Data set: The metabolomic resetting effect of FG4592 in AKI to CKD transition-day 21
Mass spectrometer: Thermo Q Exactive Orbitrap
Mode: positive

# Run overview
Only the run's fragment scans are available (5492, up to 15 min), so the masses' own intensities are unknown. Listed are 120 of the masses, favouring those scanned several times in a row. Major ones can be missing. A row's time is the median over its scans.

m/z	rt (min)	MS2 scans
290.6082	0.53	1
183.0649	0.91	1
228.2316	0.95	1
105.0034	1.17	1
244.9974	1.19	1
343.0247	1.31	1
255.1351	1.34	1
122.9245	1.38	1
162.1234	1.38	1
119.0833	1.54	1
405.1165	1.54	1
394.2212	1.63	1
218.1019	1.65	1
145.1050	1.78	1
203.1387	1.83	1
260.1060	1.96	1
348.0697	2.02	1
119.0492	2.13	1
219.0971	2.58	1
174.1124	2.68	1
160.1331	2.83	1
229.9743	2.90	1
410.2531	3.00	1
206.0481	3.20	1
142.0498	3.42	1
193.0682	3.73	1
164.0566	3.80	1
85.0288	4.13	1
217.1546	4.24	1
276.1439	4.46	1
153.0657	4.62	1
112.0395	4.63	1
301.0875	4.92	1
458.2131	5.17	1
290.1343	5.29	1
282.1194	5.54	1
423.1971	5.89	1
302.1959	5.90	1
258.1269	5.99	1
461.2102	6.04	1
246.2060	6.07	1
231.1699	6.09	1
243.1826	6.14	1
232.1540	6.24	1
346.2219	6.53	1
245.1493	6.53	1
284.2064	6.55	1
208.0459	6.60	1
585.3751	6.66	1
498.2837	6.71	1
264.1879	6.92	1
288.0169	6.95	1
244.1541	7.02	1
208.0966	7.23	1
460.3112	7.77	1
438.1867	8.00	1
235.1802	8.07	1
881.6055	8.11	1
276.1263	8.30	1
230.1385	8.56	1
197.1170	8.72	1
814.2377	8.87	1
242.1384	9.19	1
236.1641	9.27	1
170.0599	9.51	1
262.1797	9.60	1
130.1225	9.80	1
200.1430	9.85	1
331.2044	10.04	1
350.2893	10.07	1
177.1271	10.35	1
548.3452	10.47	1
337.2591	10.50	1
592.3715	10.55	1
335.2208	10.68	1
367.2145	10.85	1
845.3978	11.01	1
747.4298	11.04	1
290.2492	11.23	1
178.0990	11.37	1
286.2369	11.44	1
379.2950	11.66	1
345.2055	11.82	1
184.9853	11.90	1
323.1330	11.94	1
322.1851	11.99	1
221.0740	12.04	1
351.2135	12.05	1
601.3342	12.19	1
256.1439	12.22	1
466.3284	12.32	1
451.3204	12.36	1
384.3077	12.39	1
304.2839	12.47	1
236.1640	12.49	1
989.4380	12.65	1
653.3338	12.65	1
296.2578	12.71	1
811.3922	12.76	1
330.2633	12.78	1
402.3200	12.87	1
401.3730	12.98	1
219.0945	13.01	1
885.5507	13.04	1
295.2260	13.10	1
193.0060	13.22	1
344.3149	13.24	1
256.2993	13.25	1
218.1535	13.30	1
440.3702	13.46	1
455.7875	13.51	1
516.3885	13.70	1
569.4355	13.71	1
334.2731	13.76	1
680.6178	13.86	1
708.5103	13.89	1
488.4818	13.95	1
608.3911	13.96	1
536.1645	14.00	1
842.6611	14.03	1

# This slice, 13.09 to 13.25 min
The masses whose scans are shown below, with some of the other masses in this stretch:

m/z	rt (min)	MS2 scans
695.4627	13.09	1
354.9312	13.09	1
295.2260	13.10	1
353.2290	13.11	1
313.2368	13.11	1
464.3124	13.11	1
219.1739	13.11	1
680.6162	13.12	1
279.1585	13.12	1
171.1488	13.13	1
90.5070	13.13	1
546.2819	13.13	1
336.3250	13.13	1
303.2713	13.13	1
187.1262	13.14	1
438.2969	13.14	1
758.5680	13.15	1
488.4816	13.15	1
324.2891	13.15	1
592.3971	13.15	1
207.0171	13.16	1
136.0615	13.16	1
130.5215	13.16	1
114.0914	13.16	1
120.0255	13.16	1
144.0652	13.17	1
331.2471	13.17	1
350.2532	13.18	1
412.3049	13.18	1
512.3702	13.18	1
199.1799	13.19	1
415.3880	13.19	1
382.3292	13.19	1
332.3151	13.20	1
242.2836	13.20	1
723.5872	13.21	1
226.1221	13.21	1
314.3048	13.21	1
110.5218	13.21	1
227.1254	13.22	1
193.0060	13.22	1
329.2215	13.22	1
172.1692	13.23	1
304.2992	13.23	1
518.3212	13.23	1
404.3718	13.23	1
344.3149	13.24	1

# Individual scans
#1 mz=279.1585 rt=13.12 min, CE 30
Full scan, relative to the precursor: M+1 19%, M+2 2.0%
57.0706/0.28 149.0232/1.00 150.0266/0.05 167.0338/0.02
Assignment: [M+H]+ of C16H22O4; a weak lead is Dibutyl phthalate, CCCCOC(=O)c1ccccc1C(=O)OCCCC or something close to it. Likely class: Benzene and substituted derivatives.

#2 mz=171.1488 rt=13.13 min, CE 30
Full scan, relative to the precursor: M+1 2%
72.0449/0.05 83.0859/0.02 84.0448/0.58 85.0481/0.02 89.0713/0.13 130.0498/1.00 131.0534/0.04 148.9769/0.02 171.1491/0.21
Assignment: Best ion formula, uncertain: C9H19N2O+. Some main peaks are unassigned, so the spectrum may be mixed.

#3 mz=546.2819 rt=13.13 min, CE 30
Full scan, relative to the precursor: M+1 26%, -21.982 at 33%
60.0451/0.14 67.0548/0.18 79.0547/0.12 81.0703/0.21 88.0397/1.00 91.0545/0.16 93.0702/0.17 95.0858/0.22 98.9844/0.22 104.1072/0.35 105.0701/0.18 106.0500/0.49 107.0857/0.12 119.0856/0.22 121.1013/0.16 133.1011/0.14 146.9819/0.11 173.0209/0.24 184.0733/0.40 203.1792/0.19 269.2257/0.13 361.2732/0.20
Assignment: A weak lead: LPS 20:4, C26H44NO9P, [M+H]+.

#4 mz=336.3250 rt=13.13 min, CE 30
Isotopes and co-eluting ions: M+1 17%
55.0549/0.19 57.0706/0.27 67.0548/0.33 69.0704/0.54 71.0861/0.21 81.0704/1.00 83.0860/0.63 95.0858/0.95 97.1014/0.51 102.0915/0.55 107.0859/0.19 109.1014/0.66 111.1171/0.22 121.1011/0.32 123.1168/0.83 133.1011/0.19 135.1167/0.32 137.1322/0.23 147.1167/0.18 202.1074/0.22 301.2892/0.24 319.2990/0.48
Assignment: Losses from the precursor: NH3 to 319.2990, H2O + NH3 to 301.2892. Composition C22H42NO+; not identified further.

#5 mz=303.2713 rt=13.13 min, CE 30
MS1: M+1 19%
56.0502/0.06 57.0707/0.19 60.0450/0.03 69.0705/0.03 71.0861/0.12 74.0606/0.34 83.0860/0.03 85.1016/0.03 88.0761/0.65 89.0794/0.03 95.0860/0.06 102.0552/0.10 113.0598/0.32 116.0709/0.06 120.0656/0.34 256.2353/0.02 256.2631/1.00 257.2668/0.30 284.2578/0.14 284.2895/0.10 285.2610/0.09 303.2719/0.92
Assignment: [M+H]+ of C17H35NO3; a weak lead is CCCCCCCCCCCCCNC(C(=O)O)C(C)O or something close to it. The selected precursor is its M+1 isotope peak.

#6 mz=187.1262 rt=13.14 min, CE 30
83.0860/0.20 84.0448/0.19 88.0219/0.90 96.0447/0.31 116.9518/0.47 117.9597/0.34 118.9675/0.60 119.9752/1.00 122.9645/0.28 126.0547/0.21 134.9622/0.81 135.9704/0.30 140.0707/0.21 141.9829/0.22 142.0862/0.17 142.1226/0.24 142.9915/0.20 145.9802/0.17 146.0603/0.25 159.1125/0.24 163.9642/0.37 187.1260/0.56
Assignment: Small ions: 83.0860 C6H11+. The spectrum may be mixed.

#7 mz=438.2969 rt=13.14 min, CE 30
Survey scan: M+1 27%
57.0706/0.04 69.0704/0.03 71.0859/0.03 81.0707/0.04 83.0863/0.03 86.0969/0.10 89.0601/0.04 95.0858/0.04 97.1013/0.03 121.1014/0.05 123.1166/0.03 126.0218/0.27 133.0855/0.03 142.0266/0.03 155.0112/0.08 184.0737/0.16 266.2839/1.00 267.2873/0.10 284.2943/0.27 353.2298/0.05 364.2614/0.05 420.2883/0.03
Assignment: Assigned ions: 364.2614 C18H39NO4P+, 266.2839 C18H36N+, 155.0112 C3H8O5P+, 81.0707 C6H9+. Tentative: LPE O-16:1 (C21H44NO6P, [M+H]+). Belongs to ether lysophosphatidylethanolamine.

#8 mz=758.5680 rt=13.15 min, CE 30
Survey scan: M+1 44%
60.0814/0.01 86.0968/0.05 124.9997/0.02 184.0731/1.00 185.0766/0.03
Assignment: Fragment formulas: 184.0731 C5H15NO4P+, 86.0968 C5H12N+. PC 34:2, C42H80NO8P, [M+H]+; phosphatidylcholine by its class-specific fragments. Sum composition; the individual chains are not resolved.

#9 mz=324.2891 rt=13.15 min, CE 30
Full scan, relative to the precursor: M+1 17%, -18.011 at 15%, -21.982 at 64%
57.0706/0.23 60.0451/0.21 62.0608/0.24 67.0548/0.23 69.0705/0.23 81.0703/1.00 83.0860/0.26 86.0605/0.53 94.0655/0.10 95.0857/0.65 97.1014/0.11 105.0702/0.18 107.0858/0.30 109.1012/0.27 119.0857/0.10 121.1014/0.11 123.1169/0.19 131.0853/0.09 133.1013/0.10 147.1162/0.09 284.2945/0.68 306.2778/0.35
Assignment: Composition C20H38NO2+; not identified further.

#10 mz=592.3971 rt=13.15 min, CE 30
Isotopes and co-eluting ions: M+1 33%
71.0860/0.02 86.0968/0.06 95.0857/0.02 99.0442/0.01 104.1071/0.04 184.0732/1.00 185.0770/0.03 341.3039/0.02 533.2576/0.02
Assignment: Best ion formula, uncertain: C30H59NO8P+. This spectrum alone may not be enough to confirm it.

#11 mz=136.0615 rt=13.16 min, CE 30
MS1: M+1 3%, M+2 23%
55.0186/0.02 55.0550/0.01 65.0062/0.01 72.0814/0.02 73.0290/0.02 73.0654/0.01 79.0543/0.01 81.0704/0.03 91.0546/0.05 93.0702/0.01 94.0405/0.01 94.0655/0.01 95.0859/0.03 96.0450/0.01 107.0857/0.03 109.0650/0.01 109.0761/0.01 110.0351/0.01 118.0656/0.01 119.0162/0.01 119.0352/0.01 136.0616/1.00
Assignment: Losses from the precursor: NH3 to 119.0352. Best ion formula, uncertain: C5H6N5+.

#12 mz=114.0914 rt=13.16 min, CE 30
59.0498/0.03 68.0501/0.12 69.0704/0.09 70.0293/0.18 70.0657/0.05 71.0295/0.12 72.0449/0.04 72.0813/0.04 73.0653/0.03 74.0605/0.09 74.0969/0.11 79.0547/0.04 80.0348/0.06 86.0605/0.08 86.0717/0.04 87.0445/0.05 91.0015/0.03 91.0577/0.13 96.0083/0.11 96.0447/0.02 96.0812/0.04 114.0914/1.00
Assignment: Losses from the precursor: C2H4 to 86.0605, CH3NO to 69.0704, C2H6O to 68.0501. Ion C6H12NO+, likely [M+H]+ of C6H11NO; structure open. The spectrum may be mixed.
Possible structures for C6H11NO [M+H]+ (probability): Caprolactam, OC1=NCCCCC1, p=0.22; 2-hydroxyhexanenitrile, CCCCC(O)C#N, p=0.04; other, p=0.74

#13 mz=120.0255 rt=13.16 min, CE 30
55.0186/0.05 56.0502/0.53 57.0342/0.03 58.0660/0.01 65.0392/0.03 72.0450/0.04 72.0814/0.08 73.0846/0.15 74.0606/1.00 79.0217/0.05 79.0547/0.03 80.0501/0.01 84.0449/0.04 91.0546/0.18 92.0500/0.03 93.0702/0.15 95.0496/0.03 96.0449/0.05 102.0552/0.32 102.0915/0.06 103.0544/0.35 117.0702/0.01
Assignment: Not annotated. The spectrum may be mixed.

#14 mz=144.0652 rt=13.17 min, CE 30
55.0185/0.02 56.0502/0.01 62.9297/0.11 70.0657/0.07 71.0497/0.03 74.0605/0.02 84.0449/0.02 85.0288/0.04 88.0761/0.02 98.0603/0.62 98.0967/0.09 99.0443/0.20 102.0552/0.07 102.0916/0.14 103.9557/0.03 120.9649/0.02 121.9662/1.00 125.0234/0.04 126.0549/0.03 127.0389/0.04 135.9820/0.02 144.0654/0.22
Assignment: Losses from the precursor: CH2O2 to 98.0603. Peaks explained: 102.0552 C4H8NO2+, 99.0443 C5H7O2+, 98.0603 C5H8NO+, 70.0657 C4H8N+. Composition C6H10NO3+; not identified further. The spectrum may be mixed.

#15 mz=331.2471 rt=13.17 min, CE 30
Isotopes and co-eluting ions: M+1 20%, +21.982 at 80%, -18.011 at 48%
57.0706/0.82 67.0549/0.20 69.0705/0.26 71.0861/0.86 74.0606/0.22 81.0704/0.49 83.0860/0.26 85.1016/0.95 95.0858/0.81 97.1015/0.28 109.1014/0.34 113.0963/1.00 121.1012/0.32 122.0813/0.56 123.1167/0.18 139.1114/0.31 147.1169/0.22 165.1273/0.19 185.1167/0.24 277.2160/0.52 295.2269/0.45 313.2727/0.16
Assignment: Peaks explained: 277.2160 C18H29O2+, 113.0963 C7H13O+, 95.0858 C7H11+, 85.1016 C6H13+, 71.0861 C5H11+, 57.0706 C4H9+. Ion C18H35O5+, likely [M+H]+ of C18H34O5; structure open. Likely class: Fatty Acyls.

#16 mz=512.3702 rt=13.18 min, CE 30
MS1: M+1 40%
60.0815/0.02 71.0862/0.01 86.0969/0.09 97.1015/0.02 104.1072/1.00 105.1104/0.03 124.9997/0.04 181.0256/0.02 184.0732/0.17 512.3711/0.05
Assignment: Fragments: 184.0732 C5H15NO4P+, 104.1072 C5H14NO+, 86.0969 C5H12N+. Composition C25H55NO7P+; not identified further. Likely class: Glycerophospholipids.

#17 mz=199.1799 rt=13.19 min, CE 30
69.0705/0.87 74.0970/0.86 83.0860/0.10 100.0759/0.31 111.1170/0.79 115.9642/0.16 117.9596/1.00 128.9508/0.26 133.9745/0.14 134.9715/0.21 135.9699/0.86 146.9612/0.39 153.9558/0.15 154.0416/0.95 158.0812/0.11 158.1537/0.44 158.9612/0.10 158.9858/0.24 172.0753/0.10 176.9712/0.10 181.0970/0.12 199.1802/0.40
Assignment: Best ion formula, uncertain: C11H23N2O+. This spectrum alone may not be enough to confirm it. Some main peaks are unassigned, so the spectrum may be mixed. The spectrum may be mixed.

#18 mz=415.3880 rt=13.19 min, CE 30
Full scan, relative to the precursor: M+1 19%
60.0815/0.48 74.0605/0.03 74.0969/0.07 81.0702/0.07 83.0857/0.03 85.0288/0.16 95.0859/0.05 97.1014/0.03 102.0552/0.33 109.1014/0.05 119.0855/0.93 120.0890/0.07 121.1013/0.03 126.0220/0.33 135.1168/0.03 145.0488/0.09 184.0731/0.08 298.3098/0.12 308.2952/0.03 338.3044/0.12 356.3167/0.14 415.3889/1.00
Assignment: Losses from the precursor: C3H9N to 356.3167. Small ions: 119.0855 C9H11+, 102.0552 C4H8NO2+, 85.0288 C4H5O2+, 81.0702 C6H9+, 60.0815 C3H10N+. Commonly read as 85.0288 (the acylcarnitine marker), though other structures fit. Ranked ion formulas (unconfirmed): C24H51N2O3+ 0.41.

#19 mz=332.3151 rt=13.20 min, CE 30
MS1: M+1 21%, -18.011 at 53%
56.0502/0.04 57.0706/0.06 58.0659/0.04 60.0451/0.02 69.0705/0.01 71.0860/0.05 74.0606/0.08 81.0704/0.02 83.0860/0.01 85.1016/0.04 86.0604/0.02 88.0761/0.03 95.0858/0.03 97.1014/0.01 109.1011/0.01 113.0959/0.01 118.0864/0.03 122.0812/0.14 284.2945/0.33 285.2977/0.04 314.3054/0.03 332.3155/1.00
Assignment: Composition C19H42NO3+; not identified further. Likely class: Organonitrogen compounds.

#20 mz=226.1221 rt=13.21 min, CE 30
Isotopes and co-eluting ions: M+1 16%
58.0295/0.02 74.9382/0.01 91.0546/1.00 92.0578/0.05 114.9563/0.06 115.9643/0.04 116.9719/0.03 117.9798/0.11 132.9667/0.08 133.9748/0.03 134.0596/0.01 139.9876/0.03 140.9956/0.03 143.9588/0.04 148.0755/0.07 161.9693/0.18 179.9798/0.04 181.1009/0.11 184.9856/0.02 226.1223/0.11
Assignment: Composition C15H16NO+; not identified further. Likely class: Benzene and substituted derivatives.

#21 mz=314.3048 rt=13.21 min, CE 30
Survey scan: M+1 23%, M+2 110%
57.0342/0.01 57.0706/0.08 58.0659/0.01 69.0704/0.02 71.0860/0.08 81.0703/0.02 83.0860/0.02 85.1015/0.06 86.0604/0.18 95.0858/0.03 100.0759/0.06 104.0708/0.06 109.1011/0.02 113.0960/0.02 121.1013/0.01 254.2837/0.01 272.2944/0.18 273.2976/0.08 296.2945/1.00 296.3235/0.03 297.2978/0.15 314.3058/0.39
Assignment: Ion C19H40NO2+, likely [M+H]+ of C19H39NO2; structure open.

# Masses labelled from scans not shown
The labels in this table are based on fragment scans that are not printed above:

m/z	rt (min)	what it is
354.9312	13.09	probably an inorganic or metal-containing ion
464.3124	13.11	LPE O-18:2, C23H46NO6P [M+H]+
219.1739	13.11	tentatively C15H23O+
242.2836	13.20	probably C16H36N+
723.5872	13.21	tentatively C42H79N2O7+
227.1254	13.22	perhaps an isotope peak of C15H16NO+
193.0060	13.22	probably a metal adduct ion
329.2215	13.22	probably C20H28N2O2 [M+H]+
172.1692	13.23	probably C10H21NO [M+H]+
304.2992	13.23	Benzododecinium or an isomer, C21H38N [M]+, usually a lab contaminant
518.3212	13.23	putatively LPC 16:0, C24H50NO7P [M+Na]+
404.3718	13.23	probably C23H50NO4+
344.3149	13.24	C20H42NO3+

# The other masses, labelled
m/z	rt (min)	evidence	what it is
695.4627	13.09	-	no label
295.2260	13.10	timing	probably [M+H-2H2O]+ of the molecule that gives 331.2471 (C18H34O5)
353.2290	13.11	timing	probably [M+Na]+ of the molecule that gives 331.2471 (C18H34O5)
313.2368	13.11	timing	probably [M+H-H2O]+ of the molecule that gives 331.2471 (C18H34O5)
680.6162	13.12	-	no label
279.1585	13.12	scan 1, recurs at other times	tentatively Dibutyl phthalate or an isomer, C16H22O4 [M+H]+, usually a lab contaminant (perhaps background, or a peak's tail)
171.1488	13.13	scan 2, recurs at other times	tentatively C9H19N2O+ (the spectrum may be mixed) (perhaps background, or a peak's tail)
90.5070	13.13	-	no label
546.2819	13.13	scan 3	tentatively LPS 20:4, C26H44NO9P [M+H]+
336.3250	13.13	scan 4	C22H42NO+
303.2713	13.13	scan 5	perhaps an isotope peak of C17H36NO3+
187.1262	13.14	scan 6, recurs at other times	no label (perhaps background, or a peak's tail)
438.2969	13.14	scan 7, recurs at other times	tentatively LPE O-16:1 or an isomer, C21H44NO6P [M+H]+ (perhaps background, or a peak's tail)
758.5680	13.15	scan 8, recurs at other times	PC 34:2, C42H80NO8P [M+H]+ (perhaps background, or a peak's tail)
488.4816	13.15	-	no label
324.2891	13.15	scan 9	C20H38NO2+
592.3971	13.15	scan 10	tentatively C30H59NO8P+
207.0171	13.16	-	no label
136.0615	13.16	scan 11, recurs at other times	tentatively C5H6N5+ (perhaps background, or a peak's tail)
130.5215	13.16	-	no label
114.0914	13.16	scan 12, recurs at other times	probably C6H11NO [M+H]+ (the spectrum may be mixed) (perhaps background, or a peak's tail)
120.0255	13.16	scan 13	no label
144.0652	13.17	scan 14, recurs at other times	probably C6H10NO3+ (the spectrum may be mixed) (perhaps background, or a peak's tail)
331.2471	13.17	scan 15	probably C18H34O5 [M+H]+
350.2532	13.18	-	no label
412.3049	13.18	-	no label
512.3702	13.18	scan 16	C25H55NO7P+
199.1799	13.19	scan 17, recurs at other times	tentatively C11H23N2O+ (the spectrum may be mixed) (perhaps background, or a peak's tail)
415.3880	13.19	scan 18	no label
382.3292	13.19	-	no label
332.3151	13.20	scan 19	C19H42NO3+
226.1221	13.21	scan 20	C15H16NO+
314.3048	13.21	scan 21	probably C19H39NO2 [M+H]+
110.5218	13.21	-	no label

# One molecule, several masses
- At 13.17 min, 4 masses probably come from one molecule, C18H34O5: 331.2471 [M+H]+, 353.2290 [M+Na]+, 313.2368 [M+H-H2O]+ and 295.2260 [M+H-2H2O]+.